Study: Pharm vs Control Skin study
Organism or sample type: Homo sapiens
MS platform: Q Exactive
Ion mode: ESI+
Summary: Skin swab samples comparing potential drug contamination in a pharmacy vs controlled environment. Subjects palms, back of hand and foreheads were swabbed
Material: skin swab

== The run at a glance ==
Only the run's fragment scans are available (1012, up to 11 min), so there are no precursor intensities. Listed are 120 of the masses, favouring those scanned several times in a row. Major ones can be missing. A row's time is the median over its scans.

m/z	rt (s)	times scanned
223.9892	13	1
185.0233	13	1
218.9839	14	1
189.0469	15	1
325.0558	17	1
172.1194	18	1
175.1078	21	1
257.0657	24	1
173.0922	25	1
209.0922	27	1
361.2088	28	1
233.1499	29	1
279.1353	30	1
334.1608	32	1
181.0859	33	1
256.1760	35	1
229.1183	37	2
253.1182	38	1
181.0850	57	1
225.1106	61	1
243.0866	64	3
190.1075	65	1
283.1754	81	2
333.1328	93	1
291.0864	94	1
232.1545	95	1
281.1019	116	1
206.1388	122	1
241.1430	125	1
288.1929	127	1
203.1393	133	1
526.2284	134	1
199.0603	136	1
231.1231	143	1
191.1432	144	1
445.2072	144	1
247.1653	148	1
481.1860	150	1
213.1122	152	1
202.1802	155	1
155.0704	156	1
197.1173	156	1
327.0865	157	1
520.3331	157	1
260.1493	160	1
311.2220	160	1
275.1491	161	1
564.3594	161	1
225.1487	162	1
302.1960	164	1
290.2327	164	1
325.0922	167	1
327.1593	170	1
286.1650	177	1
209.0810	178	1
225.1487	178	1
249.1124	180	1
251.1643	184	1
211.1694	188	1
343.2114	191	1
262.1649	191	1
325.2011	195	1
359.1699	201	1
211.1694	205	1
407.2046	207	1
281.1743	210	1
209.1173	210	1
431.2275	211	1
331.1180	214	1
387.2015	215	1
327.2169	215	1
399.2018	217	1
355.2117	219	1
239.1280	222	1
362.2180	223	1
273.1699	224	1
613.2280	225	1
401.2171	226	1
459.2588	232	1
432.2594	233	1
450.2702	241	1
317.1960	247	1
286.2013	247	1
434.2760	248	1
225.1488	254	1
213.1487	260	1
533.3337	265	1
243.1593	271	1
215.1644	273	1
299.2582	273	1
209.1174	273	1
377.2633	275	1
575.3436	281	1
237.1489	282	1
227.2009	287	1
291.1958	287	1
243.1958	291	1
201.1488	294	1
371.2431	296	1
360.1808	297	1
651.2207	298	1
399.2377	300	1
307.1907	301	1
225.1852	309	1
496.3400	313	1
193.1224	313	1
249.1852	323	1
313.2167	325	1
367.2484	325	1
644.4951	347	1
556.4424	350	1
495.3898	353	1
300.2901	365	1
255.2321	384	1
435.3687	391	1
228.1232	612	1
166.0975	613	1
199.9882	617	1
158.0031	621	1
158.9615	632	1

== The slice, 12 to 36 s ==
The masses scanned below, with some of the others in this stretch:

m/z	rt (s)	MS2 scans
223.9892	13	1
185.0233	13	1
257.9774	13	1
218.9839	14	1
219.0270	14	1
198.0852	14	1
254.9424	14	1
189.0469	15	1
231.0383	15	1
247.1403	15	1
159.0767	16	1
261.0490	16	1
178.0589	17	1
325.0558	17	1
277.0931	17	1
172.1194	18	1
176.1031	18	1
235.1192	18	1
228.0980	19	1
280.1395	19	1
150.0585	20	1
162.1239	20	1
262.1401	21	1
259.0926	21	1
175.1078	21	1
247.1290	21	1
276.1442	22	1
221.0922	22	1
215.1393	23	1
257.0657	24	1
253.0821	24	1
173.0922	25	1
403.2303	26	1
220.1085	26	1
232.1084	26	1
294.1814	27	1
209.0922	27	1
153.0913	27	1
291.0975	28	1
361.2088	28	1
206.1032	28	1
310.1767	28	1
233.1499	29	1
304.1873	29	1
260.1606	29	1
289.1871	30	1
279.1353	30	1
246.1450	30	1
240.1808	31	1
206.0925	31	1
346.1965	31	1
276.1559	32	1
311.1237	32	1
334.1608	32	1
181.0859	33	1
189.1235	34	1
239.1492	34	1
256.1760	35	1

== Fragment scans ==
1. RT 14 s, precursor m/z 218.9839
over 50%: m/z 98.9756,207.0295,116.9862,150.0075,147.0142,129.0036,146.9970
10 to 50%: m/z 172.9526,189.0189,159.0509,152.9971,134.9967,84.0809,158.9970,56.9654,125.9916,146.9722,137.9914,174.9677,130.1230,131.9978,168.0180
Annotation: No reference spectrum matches. No formula scored well.

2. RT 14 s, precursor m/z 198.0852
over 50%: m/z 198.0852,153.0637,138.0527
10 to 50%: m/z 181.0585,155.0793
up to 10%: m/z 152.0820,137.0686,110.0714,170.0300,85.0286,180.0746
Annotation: Putatively Citrulline (C6H13N3O3, [M+Na]+): NC(=O)NCCCC(N)C(=O)O. Compound class: Carboxylic acids and derivatives.
Peak formulas, by exact mass: 198.0852: C6H13N3NaO3+ (precursor); 181.0585: C6H10N2NaO3+ (NH3 lost); 180.0746: C6H11N3NaO2+ (H2O lost); 155.0793: C5H12N2NaO2+ (HNCO lost); 153.0637: C5H10N2NaO2+ (CH3NO lost); 138.0527: C5H9NNaO2+ (CH4N2O lost); 137.0686: C5H10N2NaO+ (CH3NO2 lost)

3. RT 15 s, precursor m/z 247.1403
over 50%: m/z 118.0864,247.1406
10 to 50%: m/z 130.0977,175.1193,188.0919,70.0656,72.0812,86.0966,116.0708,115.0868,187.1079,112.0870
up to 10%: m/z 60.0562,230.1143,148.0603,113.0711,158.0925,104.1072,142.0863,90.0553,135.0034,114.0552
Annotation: C9H19N4O4+; most likely C9H18N4O4 as [M+H]+. No structure assigned. Confidence 0.92. Class: Carboxylic acids and derivatives.
Candidates for C9H18N4O4 [M+H]+, with the chance of each: CC(O)C(=O)NC(CCCNC(=N)N)C(=O)O (in silico): 0.13; none of these: 0.87
Peak formulas, by exact mass: 247.1406: C9H19N4O4+ (precursor); 230.1143: C9H16N3O4+ (NH3 lost); 188.0919: C8H14NO4+ (CH5N3 lost); 187.1079: C8H15N2O3+ (CH4N2O lost); 175.1193: C6H15N4O2+ (C3H4O2 lost); 158.0925: C6H12N3O2+ (C3H7NO2 lost); 148.0603: C5H10NO4+ (C4H9N3 lost); 142.0863: C7H12NO2+; 130.0977: C5H12N3O+; 118.0864: C5H12NO2+; 116.0708: C5H10NO2+; 115.0868: C5H11N2O+; 114.0552: C5H8NO2+; 113.0711: C5H9N2O+; 112.0870: C5H10N3+; 104.1072: C5H14NO+; 90.0553: C3H8NO2+; 86.0966: C5H12N+; 72.0812: C4H10N+; 70.0656: C4H8N+

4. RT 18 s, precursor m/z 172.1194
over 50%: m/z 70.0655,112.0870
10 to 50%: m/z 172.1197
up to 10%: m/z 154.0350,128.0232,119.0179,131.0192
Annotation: The ion is C6H14N5O+. Confidence 0.98.
Peak formulas, by exact mass: 172.1197: C6H14N5O+ (precursor); 112.0870: C5H10N3+ (CH4N2O lost); 70.0655: C4H8N+

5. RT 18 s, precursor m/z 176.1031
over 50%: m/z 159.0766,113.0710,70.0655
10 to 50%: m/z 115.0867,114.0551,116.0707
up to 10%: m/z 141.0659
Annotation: Comes out with scan 2, and the two masses fit one molecule, C6H13N3O3, as [M+Na]+ there and [M+H]+ here. [M+H]+, C6H13N3O3, NC(=O)NCCCC(N)C(=O)O, Citrulline [level 2]. Belongs to Carboxylic acids and derivatives.
Peak formulas, by exact mass: 159.0766: C6H11N2O3+ (NH3 lost); 141.0659: C6H9N2O2+ (H2O + NH3 lost); 116.0707: C5H10NO2+ from *CCCC(N)C(=O)O; 115.0867: C5H11N2O+ (CH3NO2 lost); 114.0551: C5H8NO2+ (CH6N2O lost); 113.0710: C5H9N2O+ (CH5NO2 lost); 70.0655: C4H8N+

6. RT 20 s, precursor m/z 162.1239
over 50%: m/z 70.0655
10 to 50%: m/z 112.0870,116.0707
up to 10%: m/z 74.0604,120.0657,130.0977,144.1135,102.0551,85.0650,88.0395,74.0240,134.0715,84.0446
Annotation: C6H16N3O2+; most likely C6H15N3O2 as [M+H]+. No structure assigned. Confidence 0.86.
Peak formulas, by exact mass: 144.1135: C6H14N3O+ (H2O lost); 130.0977: C5H12N3O+ (CH4O lost); 116.0707: C5H10NO2+ (CH6N2 lost); 112.0870: C5H10N3+; 102.0551: C4H8NO2+ (C2H8N2 lost); 88.0395: C3H6NO2+ (C3H10N2 lost); 85.0650: C5H9O+ (CH7N3O lost); 74.0604: C3H8NO+ (C3H8N2O lost); 70.0655: C4H8N+ (C2H8N2O2 lost)

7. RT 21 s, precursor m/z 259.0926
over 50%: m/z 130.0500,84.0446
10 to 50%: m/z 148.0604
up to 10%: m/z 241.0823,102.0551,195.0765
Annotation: The ion is C10H15N2O6+. Confidence 1.00. Class: Carboxylic acids and derivatives.
Peak formulas, by exact mass: 241.0823: C10H13N2O5+ (H2O lost); 148.0604: C5H10NO4+; 130.0500: C5H8NO3+; 102.0551: C4H8NO2+; 84.0446: C4H6NO+

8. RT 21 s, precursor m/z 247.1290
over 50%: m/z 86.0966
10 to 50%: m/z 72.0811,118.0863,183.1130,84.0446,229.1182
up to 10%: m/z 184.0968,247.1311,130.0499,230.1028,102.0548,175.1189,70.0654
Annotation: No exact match. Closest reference: Pyroglutamylvaline, CC(C)C(NC(=O)C1CCC(=O)N1)C(=O)O ([M+H]+ 229.1183), shifted by +18.0106 (+H2O). That gives C10H19N2O5+. The link is tentative.
Peak formulas, by exact mass: 247.1311: C10H19N2O5+ (precursor); 229.1182: C10H17N2O4+ (H2O lost); 183.1130: C9H15N2O2+ (CH2O2 + H2O lost); 118.0863: C5H12NO2+; 102.0548: C4H8NO2+; 86.0966: C5H12N+; 84.0446: C4H6NO+; 72.0811: C4H10N+; 70.0654: C4H8N+

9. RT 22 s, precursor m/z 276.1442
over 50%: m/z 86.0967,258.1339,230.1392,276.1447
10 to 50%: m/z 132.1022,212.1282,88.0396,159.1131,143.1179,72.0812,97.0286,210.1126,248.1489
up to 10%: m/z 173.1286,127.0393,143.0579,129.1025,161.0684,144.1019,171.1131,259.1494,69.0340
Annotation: Tentative composition C12H22NO6+. Confidence 0.80.
Peak formulas, by exact mass: 276.1447: C12H22NO6+ (precursor); 258.1339: C12H20NO5+ (H2O lost); 248.1489: C11H22NO5+ (CO lost); 230.1392: C11H20NO4+ (CH2O2 lost); 212.1282: C11H18NO3+ (CH2O2 + H2O lost); 210.1126: C11H16NO3+; 144.1019: C7H14NO2+; 132.1022: C6H14NO2+; 127.0393: C6H7O3+; 97.0286: C5H5O2+; 88.0396: C3H6NO2+; 86.0967: C5H12N+; 72.0812: C4H10N+; 69.0340: C4H5O+

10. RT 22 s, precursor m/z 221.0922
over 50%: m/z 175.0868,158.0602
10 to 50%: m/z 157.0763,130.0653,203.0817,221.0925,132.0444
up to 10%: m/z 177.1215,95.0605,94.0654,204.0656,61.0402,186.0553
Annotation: The ion is C11H13N2O3+. Confidence 1.00.
Peak formulas, by exact mass: 221.0925: C11H13N2O3+ (precursor); 203.0817: C11H11N2O2+ (H2O lost); 175.0868: C10H11N2O+ (CH2O2 lost); 158.0602: C10H8NO+ (CH5NO2 lost); 157.0763: C10H9N2+ (CH2O2 + H2O lost); 132.0444: C8H6NO+ (C3H7NO2 lost); 130.0653: C9H8N+ (C2H5NO3 lost); 95.0605: C5H7N2+

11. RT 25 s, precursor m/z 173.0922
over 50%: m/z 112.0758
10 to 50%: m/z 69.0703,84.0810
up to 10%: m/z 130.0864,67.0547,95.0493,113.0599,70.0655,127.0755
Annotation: C7H13N2O3+; most likely C7H12N2O3 as [M+H]+. No structure assigned. Confidence 0.73.
Peak formulas, by exact mass: 130.0864: C6H12NO2+ (HNCO lost); 113.0599: C6H9O2+ (CH4N2O lost); 112.0758: C6H10NO+ (CH3NO2 lost); 95.0493: C6H7O+ (CH6N2O2 lost); 84.0810: C5H10N+ (C2H3NO3 lost); 69.0703: C5H9+; 67.0547: C5H7+

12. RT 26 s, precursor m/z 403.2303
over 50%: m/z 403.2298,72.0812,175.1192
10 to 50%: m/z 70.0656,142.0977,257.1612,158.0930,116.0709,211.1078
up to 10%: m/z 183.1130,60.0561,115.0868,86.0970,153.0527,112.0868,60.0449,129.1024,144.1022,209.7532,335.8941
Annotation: C16H31N6O6+; most likely C16H30N6O6 as [M+H]+. No structure assigned. Confidence 0.98. Class: Polypeptides.
Peak formulas, by exact mass: 403.2298: C16H31N6O6+ (precursor); 257.1612: C11H21N4O3+; 211.1078: C10H15N2O3+; 183.1130: C9H15N2O2+; 175.1192: C6H15N4O2+; 158.0930: C6H12N3O2+; 142.0977: C6H12N3O+; 129.1024: C6H13N2O+; 116.0709: C5H10NO2+; 115.0868: C5H11N2O+; 112.0868: C5H10N3+; 86.0970: C5H12N+; 72.0812: C4H10N+; 70.0656: C4H8N+; 60.0449: C2H6NO+

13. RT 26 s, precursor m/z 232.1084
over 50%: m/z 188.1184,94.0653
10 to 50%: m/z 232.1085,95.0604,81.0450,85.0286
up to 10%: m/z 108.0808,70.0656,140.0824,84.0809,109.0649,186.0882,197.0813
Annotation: The ion is C12H14N3O2+. Confidence 0.98.
Peak formulas, by exact mass: 232.1085: C12H14N3O2+ (precursor); 188.1184: C11H14N3+ (CO2 lost); 140.0824: C6H10N3O+ (C6H4O lost); 108.0808: C7H10N+; 95.0604: C5H7N2+; 94.0653: C6H8N+; 85.0286: C4H5O2+; 84.0809: C5H10N+; 81.0450: C4H5N2+; 70.0656: C4H8N+

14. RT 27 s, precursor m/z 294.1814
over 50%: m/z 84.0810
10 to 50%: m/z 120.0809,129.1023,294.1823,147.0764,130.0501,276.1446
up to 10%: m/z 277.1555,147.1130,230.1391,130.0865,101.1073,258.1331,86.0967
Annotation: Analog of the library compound (NCCCCC(NC(=O)Cc1ccccc1)C(=O)O); mass difference +29.0265, +CH3N. Formula C15H23N3O3, [M+H]+. Treat the relationship as a lead only.
Peak formulas, by exact mass: 294.1823: C15H24N3O3+ (precursor); 277.1555: C15H21N2O3+ (NH3 lost); 147.1130: C6H15N2O2+; 130.0865: C6H12NO2+; 129.1023: C6H13N2O+; 120.0809: C8H10N+; 101.1073: C5H13N2+; 84.0810: C5H10N+

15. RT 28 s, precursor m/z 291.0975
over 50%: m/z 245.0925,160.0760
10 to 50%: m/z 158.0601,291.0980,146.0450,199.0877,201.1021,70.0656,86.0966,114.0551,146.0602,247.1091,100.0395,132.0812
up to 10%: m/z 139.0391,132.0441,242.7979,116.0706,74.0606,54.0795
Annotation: C14H15N2O5+; most likely C14H14N2O5 as [M+H]+. No structure assigned. Confidence 0.87.
Candidates for C14H14N2O5 [M+H]+, with the chance of each: CC1(C(=O)O)NC(C(=O)O)CC12C(=O)Nc1ccccc12 (in silico): 0.13; none of these: 0.87
Peak formulas, by exact mass: 291.0980: C14H15N2O5+ (precursor); 245.0925: C13H13N2O3+ (CH2O2 lost); 201.1021: C12H13N2O+ (C2H2O4 lost); 199.0877: C12H11N2O+ (C2H4O4 lost); 160.0760: C10H10NO+; 158.0601: C10H8NO+; 146.0602: C9H8NO+; 146.0450: C5H8NO4+; 139.0391: C7H7O3+; 132.0812: C9H10N+; 132.0441: C8H6NO+; 116.0706: C5H10NO2+; 114.0551: C5H8NO2+; 100.0395: C4H6NO2+; 74.0606: C3H8NO+; 70.0656: C4H8N+

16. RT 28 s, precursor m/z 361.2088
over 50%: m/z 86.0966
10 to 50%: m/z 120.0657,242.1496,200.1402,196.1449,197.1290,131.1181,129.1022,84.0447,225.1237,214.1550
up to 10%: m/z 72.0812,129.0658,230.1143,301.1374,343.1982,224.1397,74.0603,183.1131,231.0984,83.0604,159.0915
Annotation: C15H29N4O6+; most likely C15H28N4O6 as [M+H]+. No structure assigned. Confidence 0.96.
Peak formulas, by exact mass: 343.1982: C15H27N4O5+ (H2O lost); 242.1496: C11H20N3O3+; 231.0984: C9H15N2O5+; 230.1143: C9H16N3O4+; 225.1237: C11H17N2O3+; 224.1397: C11H18N3O2+; 214.1550: C10H20N3O2+; 200.1402: C9H18N3O2+; 197.1290: C10H17N2O2+; 196.1449: C10H18N3O+; 183.1131: C9H15N2O2+; 159.0915: C10H11N2+; 131.1181: C6H15N2O+; 129.1022: C6H13N2O+; 129.0658: C5H9N2O2+; 120.0657: C4H10NO3+; 86.0966: C5H12N+; 84.0447: C4H6NO+; 83.0604: C4H7N2+; 74.0603: C3H8NO+; 72.0812: C4H10N+

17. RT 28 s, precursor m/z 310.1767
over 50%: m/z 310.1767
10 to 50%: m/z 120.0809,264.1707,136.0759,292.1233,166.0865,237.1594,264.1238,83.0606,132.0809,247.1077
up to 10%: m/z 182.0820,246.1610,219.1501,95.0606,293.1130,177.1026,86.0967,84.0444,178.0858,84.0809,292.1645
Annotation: Tentative composition C15H24N3O4+. Confidence 0.81. Class: Carboxylic acids and derivatives.
Peak formulas, by exact mass: 310.1767: C15H24N3O4+ (precursor); 264.1707: C14H22N3O2+ (CH2O2 lost); 264.1238: C14H18NO4+ (CH6N2 lost); 247.1077: C13H15N2O3+; 246.1610: C14H20N3O+ (CH2O2 + H2O lost); 237.1594: C13H21N2O2+ (C2H3NO2 lost); 219.1501: C13H19N2O+ (C2H5NO3 lost); 182.0820: C9H12NO3+; 178.0858: C10H12NO2+; 177.1026: C10H13N2O+; 166.0865: C9H12NO2+; 136.0759: C8H10NO+; 132.0809: C9H10N+; 120.0809: C8H10N+; 95.0606: C5H7N2+; 86.0967: C5H12N+; 84.0809: C5H10N+; 84.0444: C4H6NO+; 83.0606: C4H7N2+

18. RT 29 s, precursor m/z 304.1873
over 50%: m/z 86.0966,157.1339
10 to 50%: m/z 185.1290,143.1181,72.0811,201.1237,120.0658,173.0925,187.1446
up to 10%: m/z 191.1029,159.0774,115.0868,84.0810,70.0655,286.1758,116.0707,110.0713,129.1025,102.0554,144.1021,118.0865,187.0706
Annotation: C13H26N3O5+; most likely C13H25N3O5 as [M+H]+. No structure assigned. Confidence 0.97. Class: Polypeptides.
Candidates for C13H25N3O5 [M+H]+, with the chance of each: Ile-Ala-Thr, CCC(C)C(N)C(=O)NC(C)C(=O)NC(C(=O)O)C(C)O: 0.24; Leu-Ala-Thr, CC(C)CC(N)C(=O)NC(C)C(=O)NC(C(=O)O)C(C)O: 0.06; none of these: 0.70
Peak formulas, by exact mass: 286.1758: C13H24N3O4+ (H2O lost); 201.1237: C9H17N2O3+; 191.1029: C7H15N2O4+; 187.1446: C9H19N2O2+; 185.1290: C9H17N2O2+; 173.0925: C7H13N2O3+; 159.0774: C6H11N2O3+; 157.1339: C8H17N2O+; 144.1021: C7H14NO2+; 143.1181: C7H15N2O+; 129.1025: C6H13N2O+; 120.0658: C4H10NO3+; 116.0707: C5H10NO2+; 115.0868: C5H11N2O+; 110.0713: C5H8N3+; 102.0554: C4H8NO2+; 86.0966: C5H12N+; 84.0810: C5H10N+; 72.0811: C4H10N+; 70.0655: C4H8N+

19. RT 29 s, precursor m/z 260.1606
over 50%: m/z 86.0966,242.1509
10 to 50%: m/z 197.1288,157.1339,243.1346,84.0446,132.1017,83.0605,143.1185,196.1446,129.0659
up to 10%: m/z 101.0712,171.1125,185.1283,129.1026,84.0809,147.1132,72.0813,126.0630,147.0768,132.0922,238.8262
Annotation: C11H22N3O4+; most likely C11H21N3O4 as [M+H]+. No structure assigned. Confidence 0.97. Class: Carboxylic acids and derivatives.
Candidates for C11H21N3O4 [M+H]+, with the chance of each: Gln-Ile, CCC(C)C(NC(=O)C(N)CCC(N)=O)C(=O)O: 0.10; Gln-Leu, CC(C)CC(NC(=O)C(N)CCC(N)=O)C(=O)O: 0.06; none of these: 0.84
Peak formulas, by exact mass: 243.1346: C11H19N2O4+ (NH3 lost); 242.1509: C11H20N3O3+ (H2O lost); 197.1288: C10H17N2O2+ (CH5NO2 lost); 196.1446: C10H18N3O+ (CH2O2 + H2O lost); 185.1283: C9H17N2O2+ (C2H5NO2 lost); 171.1125: C8H15N2O2+ (C3H7NO2 lost); 157.1339: C8H17N2O+; 147.1132: C6H15N2O2+; 147.0768: C5H11N2O3+; 143.1185: C7H15N2O+; 132.1017: C6H14NO2+; 129.1026: C6H13N2O+; 129.0659: C5H9N2O2+; 101.0712: C4H9N2O+; 86.0966: C5H12N+; 84.0809: C5H10N+; 84.0446: C4H6NO+; 83.0605: C4H7N2+; 72.0813: C4H10N+

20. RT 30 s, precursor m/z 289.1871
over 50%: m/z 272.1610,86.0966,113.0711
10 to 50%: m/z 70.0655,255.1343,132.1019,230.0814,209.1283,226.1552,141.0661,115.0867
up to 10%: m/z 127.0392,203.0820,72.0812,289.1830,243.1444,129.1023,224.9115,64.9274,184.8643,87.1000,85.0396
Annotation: C12H25N4O4+; most likely C12H24N4O4 as [M+H]+. No structure assigned. Confidence 0.98. Class: Carboxylic acids and derivatives.
Candidates for C12H24N4O4 [M+H]+, with the chance of each: CCC(C)C(NC(=O)C(N)CCCNC(N)=O)C(=O)O (in silico): 0.08; CC(C)CC(NC(=O)C(N)CCCNC(N)=O)C(=O)O (in silico): 0.05; none of these: 0.87
Peak formulas, by exact mass: 272.1610: C12H22N3O4+ (NH3 lost); 226.1552: C11H20N3O2+ (CH5NO2 lost); 209.1283: C11H17N2O2+; 141.0661: C6H9N2O2+; 132.1019: C6H14NO2+; 129.1023: C6H13N2O+; 127.0392: C6H7O3+; 115.0867: C5H11N2O+; 113.0711: C5H9N2O+; 86.0966: C5H12N+; 72.0812: C4H10N+; 70.0655: C4H8N+

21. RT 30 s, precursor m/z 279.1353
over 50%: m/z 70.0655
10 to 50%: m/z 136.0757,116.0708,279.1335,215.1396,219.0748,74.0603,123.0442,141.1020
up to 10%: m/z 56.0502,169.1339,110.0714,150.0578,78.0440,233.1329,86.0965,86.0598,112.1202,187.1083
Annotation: C14H19N2O4+; most likely C14H18N2O4 as [M+H]+. No structure assigned. Confidence 0.96. Class: Carboxylic acids and derivatives.
Peak formulas, by exact mass: 279.1335: C14H19N2O4+ (precursor); 187.1083: C8H15N2O3+ (C6H4O lost); 141.1020: C7H13N2O+; 136.0757: C8H10NO+; 123.0442: C7H7O2+; 116.0708: C5H10NO2+; 86.0965: C5H12N+; 86.0598: C4H8NO+; 74.0603: C3H8NO+; 70.0655: C4H8N+; 56.0502: C3H6N+

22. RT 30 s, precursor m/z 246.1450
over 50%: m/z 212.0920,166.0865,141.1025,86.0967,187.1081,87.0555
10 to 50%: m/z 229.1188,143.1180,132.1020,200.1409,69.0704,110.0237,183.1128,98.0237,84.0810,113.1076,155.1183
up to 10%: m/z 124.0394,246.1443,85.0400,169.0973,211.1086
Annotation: C10H20N3O4+; most likely C10H19N3O4 as [M+H]+. No structure assigned. Confidence 0.99. Class: Carboxylic acids and derivatives.
Candidates for C10H19N3O4 [M+H]+, with the chance of each: Asparaginyl-Isoleucine, CCC(C)C(NC(=O)C(N)CC(N)=O)C(=O)O: 0.18; Asn-Leu, CC(C)CC(NC(=O)C(N)CC(N)=O)C(=O)O: 0.04; none of these: 0.78
Peak formulas, by exact mass: 246.1443: C10H20N3O4+ (precursor); 229.1188: C10H17N2O4+ (NH3 lost); 211.1086: C10H15N2O3+ (H2O + NH3 lost); 187.1081: C8H15N2O3+ (C2H5NO lost); 183.1128: C9H15N2O2+ (CH5NO2 lost); 169.0973: C8H13N2O2+ (C2H7NO2 lost); 166.0865: C9H12NO2+; 155.1183: C8H15N2O+ (C2H5NO3 lost); 143.1180: C7H15N2O+; 141.1025: C7H13N2O+; 132.1020: C6H14NO2+; 124.0394: C6H6NO2+; 113.1076: C6H13N2+; 110.0237: C5H4NO2+; 98.0237: C4H4NO2+; 87.0555: C3H7N2O+; 86.0967: C5H12N+; 85.0400: C3H5N2O+; 84.0810: C5H10N+; 69.0704: C5H9+

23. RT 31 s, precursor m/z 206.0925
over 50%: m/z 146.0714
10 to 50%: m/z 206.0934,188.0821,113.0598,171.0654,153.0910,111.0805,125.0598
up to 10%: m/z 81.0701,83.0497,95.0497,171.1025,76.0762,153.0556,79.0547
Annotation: C10H12N3O2+; most likely C10H11N3O2 as [M+H]+. No structure assigned. Confidence 0.80.
Peak formulas, by exact mass: 206.0934: C10H12N3O2+ (precursor); 188.0821: C10H10N3O+ (H2O lost); 146.0714: C8H8N3+ (C2H4O2 lost); 125.0598: C7H9O2+ (C3H3N3 lost); 113.0598: C6H9O2+ (C4H3N3 lost); 111.0805: C7H11O+ (C3HN3O lost); 95.0497: C6H7O+; 83.0497: C5H7O+; 81.0701: C6H9+

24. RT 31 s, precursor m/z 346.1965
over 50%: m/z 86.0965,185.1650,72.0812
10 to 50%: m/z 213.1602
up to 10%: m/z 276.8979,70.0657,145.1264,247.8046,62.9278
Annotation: [M+H]+ of C15H27N3O6; a weak lead is Leu-Asp-Val, CC(C)CC(N)C(=O)NC(CC(=O)O)C(=O)NC(C(=O)O)C(C)C or something close to it. Confidence 0.51. Class: Polypeptides.
Peak formulas, by exact mass: 213.1602: C11H21N2O2+; 185.1650: C10H21N2O+; 86.0965: C5H12N+; 72.0812: C4H10N+; 70.0657: C4H8N+

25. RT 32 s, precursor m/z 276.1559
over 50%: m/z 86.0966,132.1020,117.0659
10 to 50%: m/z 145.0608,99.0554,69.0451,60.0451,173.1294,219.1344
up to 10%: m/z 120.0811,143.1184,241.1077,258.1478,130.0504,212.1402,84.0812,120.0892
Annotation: C11H22N3O5+; most likely C11H21N3O5 as [M+H]+. No structure assigned. Confidence 0.98. Class: Carboxylic acids and derivatives.
Candidates for C11H21N3O5 [M+H]+, with the chance of each: Gly-Ser-Leu, CC(C)CC(NC(=O)C(CO)NC(=O)CN)C(=O)O: 0.41; Gly-Ser-Ile, CCC(C)C(NC(=O)C(CO)NC(=O)CN)C(=O)O: 0.06; none of these: 0.53
Peak formulas, by exact mass: 219.1344: C9H19N2O4+ (C2H3NO lost); 212.1402: C10H18N3O2+ (CH2O2 + H2O lost); 173.1294: C8H17N2O2+; 145.0608: C5H9N2O3+; 143.1184: C7H15N2O+; 132.1020: C6H14NO2+; 130.0504: C5H8NO3+; 120.0811: C8H10N+; 117.0659: C4H9N2O2+; 99.0554: C4H7N2O+; 86.0966: C5H12N+; 84.0812: C5H10N+; 69.0451: C3H5N2+; 60.0451: C2H6NO+

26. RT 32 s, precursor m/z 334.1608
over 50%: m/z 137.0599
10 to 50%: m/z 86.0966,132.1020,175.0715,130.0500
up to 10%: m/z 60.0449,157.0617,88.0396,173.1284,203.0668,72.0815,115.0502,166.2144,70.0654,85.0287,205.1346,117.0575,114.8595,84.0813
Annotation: C13H24N3O7+; most likely C13H23N3O7 as [M+H]+. No structure assigned. Confidence 0.98. Class: Polypeptides.
Peak formulas, by exact mass: 205.1346: C12H17N2O+; 203.0668: C7H11N2O5+; 175.0715: C6H11N2O4+; 173.1284: C8H17N2O2+; 157.0617: C6H9N2O3+; 137.0599: C8H9O2+; 132.1020: C6H14NO2+; 130.0500: C5H8NO3+; 115.0502: C4H7N2O2+; 88.0396: C3H6NO2+; 86.0966: C5H12N+; 85.0287: C4H5O2+; 72.0815: C4H10N+; 70.0654: C4H8N+; 60.0449: C2H6NO+

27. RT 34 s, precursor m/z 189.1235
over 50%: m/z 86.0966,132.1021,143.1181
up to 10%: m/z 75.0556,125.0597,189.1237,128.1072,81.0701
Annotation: C8H17N2O3+; most likely C8H16N2O3 as [M+H]+. No structure assigned. Confidence 0.96. Class: Carboxylic acids and derivatives.
Candidates for C8H16N2O3 [M+H]+, with the chance of each: Gly-Ile, CCC(C)C(NC(=O)CN)C(=O)O: 0.15; Gly-Leu, CC(C)CC(NC(=O)CN)C(=O)O: 0.12; none of these: 0.73
Peak formulas, by exact mass: 189.1237: C8H17N2O3+ (precursor); 143.1181: C7H15N2O+ (CH2O2 lost); 132.1021: C6H14NO2+ (C2H3NO lost); 125.0597: C7H9O2+; 86.0966: C5H12N+; 75.0556: C2H7N2O+

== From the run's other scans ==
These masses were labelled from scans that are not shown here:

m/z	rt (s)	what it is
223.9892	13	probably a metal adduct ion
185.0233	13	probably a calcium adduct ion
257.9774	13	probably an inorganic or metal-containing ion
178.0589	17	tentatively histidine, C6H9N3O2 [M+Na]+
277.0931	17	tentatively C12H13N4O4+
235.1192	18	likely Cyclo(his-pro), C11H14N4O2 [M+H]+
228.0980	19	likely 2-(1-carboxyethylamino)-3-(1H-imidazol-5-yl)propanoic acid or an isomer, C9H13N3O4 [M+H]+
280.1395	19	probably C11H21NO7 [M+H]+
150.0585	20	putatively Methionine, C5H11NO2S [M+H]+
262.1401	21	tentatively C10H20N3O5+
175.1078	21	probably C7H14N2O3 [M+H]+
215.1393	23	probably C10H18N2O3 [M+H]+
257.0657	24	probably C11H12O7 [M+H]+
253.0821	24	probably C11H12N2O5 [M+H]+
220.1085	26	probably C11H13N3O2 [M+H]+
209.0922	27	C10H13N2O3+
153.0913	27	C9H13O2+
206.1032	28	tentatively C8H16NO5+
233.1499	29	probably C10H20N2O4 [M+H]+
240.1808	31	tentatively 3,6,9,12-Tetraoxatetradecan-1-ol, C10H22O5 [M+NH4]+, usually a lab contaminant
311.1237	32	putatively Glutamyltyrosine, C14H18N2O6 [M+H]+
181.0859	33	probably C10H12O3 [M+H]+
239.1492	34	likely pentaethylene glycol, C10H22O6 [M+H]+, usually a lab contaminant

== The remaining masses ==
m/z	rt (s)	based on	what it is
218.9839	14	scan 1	not assigned
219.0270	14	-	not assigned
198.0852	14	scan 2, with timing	probably [M+Na]+ of the molecule that gives 176.1031 (putatively Citrulline)
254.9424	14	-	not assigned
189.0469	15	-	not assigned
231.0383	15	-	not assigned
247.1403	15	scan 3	probably C9H18N4O4 [M+H]+
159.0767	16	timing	probably [M+H-NH3]+ of the molecule that gives 176.1031 (putatively Citrulline)
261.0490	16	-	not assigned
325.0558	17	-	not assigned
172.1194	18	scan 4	C6H14N5O+
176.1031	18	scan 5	putatively Citrulline, C6H13N3O3 [M+H]+
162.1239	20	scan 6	probably C6H15N3O2 [M+H]+
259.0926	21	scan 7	C10H15N2O6+
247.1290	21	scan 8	C10H19N2O5+
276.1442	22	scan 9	tentatively C12H22NO6+
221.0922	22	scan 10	C11H13N2O3+
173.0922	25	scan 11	probably C7H12N2O3 [M+H]+
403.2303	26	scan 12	probably C16H30N6O6 [M+H]+
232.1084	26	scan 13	C12H14N3O2+
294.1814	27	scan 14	probably C15H23N3O3 [M+H]+
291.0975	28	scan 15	probably C14H14N2O5 [M+H]+
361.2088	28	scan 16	probably C15H28N4O6 [M+H]+
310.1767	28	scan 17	tentatively C15H24N3O4+
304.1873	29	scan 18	probably C13H25N3O5 [M+H]+
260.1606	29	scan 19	probably C11H21N3O4 [M+H]+
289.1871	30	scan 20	probably C12H24N4O4 [M+H]+
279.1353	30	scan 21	probably C14H18N2O4 [M+H]+
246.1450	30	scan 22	probably C10H19N3O4 [M+H]+
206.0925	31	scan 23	probably C10H11N3O2 [M+H]+
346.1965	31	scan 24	tentatively Leu-Asp-Val or an isomer, C15H27N3O6 [M+H]+
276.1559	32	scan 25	probably C11H21N3O5 [M+H]+
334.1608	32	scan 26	probably C13H23N3O7 [M+H]+
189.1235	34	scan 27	probably C8H16N2O3 [M+H]+
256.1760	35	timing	probably [M+NH4]+ of the molecule that gives 239.1492 (likely pentaethylene glycol), usually a lab contaminant

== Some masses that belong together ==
- At 18 s, 3 masses probably come from one molecule, putatively Citrulline (C6H13N3O3): 176.1031 [M+H]+, 198.0852 [M+Na]+ and 159.0767 [M+H-NH3]+.
- At 34 s, 2 masses probably come from one molecule, likely pentaethylene glycol (C10H22O6), usually a lab contaminant: 239.1492 [M+H]+ and 256.1760 [M+NH4]+.